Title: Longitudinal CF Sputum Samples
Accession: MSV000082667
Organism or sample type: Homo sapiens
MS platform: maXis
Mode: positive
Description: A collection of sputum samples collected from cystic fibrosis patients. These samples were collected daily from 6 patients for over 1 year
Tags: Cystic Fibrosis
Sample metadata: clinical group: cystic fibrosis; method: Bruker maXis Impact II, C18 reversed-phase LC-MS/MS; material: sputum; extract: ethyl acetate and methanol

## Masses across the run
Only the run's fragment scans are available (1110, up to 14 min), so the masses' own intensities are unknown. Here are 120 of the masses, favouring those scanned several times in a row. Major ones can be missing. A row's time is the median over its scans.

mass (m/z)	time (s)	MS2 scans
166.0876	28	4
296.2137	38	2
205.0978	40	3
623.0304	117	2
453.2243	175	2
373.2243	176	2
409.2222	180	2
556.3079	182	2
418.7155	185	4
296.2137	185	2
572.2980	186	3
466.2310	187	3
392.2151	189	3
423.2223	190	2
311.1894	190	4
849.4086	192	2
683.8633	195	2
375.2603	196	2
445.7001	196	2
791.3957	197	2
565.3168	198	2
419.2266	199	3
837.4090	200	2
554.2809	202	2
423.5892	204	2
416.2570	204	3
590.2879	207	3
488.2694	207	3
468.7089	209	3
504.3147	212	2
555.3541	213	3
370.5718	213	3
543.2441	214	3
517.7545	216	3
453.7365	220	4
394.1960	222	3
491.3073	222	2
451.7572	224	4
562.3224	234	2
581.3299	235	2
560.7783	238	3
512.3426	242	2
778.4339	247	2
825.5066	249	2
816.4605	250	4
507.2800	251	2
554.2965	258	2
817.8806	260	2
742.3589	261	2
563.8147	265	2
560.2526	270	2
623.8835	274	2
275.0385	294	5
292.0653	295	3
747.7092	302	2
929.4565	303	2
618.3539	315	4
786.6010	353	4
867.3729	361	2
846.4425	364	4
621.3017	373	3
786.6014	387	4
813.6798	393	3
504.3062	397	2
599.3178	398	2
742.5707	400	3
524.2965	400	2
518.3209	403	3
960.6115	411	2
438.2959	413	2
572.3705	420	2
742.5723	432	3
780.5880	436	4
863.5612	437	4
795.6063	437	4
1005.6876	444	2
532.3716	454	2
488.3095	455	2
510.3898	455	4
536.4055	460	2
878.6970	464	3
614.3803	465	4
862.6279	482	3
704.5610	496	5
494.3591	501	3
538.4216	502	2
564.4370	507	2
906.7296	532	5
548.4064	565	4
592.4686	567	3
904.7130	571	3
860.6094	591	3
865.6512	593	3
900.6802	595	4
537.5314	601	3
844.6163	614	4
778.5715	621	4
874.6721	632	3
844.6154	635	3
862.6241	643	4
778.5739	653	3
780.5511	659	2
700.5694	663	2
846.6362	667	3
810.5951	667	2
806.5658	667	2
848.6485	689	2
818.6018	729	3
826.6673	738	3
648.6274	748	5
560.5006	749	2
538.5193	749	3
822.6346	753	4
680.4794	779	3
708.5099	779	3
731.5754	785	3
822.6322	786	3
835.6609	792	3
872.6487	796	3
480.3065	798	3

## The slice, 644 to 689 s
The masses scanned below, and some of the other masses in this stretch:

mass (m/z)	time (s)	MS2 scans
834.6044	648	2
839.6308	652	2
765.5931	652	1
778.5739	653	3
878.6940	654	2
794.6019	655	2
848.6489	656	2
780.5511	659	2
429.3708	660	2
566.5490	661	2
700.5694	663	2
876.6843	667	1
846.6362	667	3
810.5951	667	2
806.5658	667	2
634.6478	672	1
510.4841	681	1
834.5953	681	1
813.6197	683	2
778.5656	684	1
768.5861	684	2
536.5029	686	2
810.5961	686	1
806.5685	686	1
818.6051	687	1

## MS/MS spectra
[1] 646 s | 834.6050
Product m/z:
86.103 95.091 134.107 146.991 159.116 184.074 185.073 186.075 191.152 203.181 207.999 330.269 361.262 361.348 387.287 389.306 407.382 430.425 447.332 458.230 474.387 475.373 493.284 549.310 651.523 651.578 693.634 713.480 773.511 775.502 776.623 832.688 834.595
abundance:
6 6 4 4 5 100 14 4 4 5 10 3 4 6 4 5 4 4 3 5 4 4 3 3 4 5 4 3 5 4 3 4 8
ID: Likely the lipid PC 40:6 (C48H84NO8P, [M+H]+). A better scan would help confirm this. Estimated probability 0.80.

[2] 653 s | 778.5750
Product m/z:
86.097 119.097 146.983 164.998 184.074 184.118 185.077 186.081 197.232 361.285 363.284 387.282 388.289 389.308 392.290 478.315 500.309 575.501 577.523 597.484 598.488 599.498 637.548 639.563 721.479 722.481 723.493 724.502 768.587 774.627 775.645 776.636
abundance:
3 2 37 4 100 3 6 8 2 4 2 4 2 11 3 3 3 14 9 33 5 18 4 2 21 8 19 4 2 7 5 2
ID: Likely formula C45H80NO7P ([M+H]+, ion C45H81NO7P+). Estimated probability 0.72.

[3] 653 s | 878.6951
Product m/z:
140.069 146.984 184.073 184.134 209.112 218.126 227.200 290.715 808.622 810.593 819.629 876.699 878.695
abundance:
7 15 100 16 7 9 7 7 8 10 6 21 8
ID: Peaks explained: 819.629 C49H88O7P+, 808.622 C47H87NO7P+, 227.200 C14H27O2+, 184.134 C10H18NO2+, 184.073 C5H15NO4P+, 146.984 C4H4O4P+. Likely formula C52H96NO7P ([M+H]+, ion C52H97NO7P+). Estimated probability 0.77.

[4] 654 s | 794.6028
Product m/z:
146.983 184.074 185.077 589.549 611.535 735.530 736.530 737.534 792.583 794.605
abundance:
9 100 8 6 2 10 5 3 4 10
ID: Losses from the precursor: C3H9N to 735.530. Tentatively the lipid PC O-38:5 (C46H84NO7P, [M+H]+). A better scan would help confirm this. Estimated probability 0.69.

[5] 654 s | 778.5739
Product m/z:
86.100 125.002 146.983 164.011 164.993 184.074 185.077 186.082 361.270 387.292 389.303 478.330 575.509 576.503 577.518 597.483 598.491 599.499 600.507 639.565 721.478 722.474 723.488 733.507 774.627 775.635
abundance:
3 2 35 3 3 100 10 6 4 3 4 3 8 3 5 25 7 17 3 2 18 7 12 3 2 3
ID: Likely formula C45H80NO7P ([M+H]+, ion C45H81NO7P+). Estimated probability 0.72.

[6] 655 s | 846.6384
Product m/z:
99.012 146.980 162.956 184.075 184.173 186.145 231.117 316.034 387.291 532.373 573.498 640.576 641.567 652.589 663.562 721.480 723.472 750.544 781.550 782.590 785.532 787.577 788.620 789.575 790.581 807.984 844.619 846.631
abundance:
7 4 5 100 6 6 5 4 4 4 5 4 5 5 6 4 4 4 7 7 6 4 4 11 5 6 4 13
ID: Tentatively the lipid PC O-42:7 (C50H88NO7P, [M+H]+). A better scan would help confirm this. Estimated probability 0.66.

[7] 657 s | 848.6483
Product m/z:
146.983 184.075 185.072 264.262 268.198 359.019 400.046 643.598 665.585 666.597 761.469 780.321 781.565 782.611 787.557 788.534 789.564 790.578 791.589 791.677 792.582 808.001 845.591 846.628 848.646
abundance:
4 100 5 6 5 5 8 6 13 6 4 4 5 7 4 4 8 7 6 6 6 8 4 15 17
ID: Tentatively the lipid PC O-42:6 (C50H90NO7P, [M+H]+). Estimated probability 0.51.

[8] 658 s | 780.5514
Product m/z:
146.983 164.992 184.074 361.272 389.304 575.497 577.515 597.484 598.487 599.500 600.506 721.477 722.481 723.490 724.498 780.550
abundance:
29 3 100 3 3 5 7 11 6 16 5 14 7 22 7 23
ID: Losses from the precursor: C3H9N to 721.477. Ion formula probably C42H80NNaO8P+. Estimated probability 0.62. Class: Glycerophospholipids.

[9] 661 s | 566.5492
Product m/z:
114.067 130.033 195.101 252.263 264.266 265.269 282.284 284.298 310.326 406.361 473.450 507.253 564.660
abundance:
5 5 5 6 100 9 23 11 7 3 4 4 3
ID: Tentatively the lipid Cer 36:1;O2 (C36H71NO3, [M+H]+). A better scan would help confirm this. Estimated probability 0.61.

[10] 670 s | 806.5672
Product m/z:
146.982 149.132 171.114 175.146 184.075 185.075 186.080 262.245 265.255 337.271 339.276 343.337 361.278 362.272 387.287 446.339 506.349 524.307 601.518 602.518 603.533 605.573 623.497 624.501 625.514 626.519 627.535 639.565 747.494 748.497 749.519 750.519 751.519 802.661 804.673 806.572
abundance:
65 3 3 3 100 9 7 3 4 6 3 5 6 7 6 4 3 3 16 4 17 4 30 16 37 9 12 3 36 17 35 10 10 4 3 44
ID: Losses from the precursor: C3H9N to 747.494. Likely formula C46H80NO8P ([M+H]+, ion C46H81NO8P+). Estimated probability 0.88. Class: Glycerophospholipids. A better scan would help confirm this.

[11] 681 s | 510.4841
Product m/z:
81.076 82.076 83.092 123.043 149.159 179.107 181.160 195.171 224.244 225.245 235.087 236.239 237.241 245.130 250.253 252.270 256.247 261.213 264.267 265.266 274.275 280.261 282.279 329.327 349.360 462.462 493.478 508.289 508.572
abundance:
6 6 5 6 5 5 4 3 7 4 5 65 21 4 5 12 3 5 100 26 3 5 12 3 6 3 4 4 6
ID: Assigned ions: 282.279 C18H36NO+, 264.267 C18H34N+, 252.270 C17H34N+, 250.253 C17H32N+, 179.107 C11H15O2+, 123.043 C7H7O2+. Fragments are those of a ceramide. Mass fits Cer 18:1;O2/14:0, C32H63NO3, as [M+H]+.

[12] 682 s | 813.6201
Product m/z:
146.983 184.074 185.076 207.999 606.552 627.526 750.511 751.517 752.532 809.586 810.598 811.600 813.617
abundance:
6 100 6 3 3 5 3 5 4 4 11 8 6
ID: Likely the lipid PC 38:3 (C46H86NO8P, [M+H]+). The selected precursor is its M+1 isotope peak. Estimated probability 0.71.

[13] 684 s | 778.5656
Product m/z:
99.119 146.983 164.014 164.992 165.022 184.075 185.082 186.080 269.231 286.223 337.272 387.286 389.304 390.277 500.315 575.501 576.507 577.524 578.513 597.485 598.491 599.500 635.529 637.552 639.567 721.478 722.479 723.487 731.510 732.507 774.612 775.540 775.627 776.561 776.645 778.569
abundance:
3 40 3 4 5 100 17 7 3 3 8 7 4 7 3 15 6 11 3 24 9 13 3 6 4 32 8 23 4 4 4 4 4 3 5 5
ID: Ion formula probably C45H81NO7P+. A better scan would help confirm this. Estimated probability 0.89.

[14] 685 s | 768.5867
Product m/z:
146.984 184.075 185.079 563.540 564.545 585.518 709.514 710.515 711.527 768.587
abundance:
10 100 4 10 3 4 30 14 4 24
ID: Losses from the precursor: C3H9N to 709.514. Tentatively the lipid PC O-36:4 (C44H82NO7P, [M+H]+). A better scan would help confirm this. Estimated probability 0.63.

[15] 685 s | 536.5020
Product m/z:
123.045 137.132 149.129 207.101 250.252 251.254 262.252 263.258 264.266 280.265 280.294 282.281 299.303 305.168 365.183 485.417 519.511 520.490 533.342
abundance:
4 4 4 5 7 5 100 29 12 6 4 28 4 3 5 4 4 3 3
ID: Tentatively the lipid Cer 34:2;O2 (C34H65NO3, [M+H]+). A better scan would help confirm this. Estimated probability 0.67.

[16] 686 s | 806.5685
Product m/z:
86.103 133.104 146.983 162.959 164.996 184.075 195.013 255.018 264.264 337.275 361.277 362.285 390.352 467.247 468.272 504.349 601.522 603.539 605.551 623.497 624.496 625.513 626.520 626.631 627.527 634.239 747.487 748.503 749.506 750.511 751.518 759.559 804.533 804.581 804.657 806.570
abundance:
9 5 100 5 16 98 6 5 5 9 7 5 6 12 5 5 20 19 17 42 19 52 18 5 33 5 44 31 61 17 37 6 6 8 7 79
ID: Tentatively the lipid PC 38:6 (C46H80NO8P, [M+H]+). Estimated probability 0.61.

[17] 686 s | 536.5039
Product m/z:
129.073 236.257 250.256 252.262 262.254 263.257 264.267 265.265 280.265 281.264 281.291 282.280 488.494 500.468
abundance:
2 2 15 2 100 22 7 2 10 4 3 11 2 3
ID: Peaks explained: 282.280 C18H36NO+, 280.265 C18H34NO+, 264.267 C18H34N+, 262.254 C18H32N+. Tentatively the lipid Cer 34:2;O2 (C34H65NO3, [M+H]+). Estimated probability 0.53.

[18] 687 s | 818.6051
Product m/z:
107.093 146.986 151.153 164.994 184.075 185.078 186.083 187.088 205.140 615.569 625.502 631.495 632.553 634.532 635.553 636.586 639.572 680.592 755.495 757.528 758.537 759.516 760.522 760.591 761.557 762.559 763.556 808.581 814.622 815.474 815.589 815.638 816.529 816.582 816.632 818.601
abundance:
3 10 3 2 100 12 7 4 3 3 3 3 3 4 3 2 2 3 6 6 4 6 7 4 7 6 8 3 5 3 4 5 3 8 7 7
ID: Likely the lipid PC O-40:7 (C48H84NO7P, [M+H]+). Estimated probability 0.75.

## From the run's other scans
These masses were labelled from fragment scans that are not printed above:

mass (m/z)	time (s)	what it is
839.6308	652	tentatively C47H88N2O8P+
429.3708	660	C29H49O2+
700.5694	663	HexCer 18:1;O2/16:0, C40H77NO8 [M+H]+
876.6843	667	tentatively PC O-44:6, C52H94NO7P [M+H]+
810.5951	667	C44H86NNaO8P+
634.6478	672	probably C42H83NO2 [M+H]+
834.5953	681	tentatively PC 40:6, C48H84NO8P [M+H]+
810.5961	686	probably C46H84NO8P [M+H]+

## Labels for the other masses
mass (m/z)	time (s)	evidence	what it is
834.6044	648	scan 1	likely PC 40:6, C48H84NO8P [M+H]+
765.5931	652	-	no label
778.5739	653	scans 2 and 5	probably C45H80NO7P [M+H]+
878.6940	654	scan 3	probably C52H96NO7P [M+H]+
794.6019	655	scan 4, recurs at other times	tentatively PC O-38:5, C46H84NO7P [M+H]+ (perhaps background, or a peak's tail)
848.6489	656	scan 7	tentatively PC O-42:6, C50H90NO7P [M+H]+
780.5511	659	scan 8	tentatively C42H80NNaO8P+
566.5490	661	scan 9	tentatively Cer 36:1;O2, C36H71NO3 [M+H]+
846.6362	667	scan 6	tentatively PC O-42:7, C50H88NO7P [M+H]+
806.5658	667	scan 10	probably C46H80NO8P [M+H]+
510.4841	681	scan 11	Cer 18:1;O2/14:0, C32H63NO3 [M+H]+
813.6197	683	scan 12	perhaps an isotope peak of C46H87NO8P+
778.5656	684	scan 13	tentatively C45H81NO7P+
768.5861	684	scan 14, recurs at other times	tentatively PC O-36:4, C44H82NO7P [M+H]+ (perhaps background, or a peak's tail)
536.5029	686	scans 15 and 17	tentatively Cer 34:2;O2, C34H65NO3 [M+H]+
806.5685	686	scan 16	tentatively PC 38:6, C46H80NO8P [M+H]+
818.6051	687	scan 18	likely PC O-40:7, C48H84NO7P [M+H]+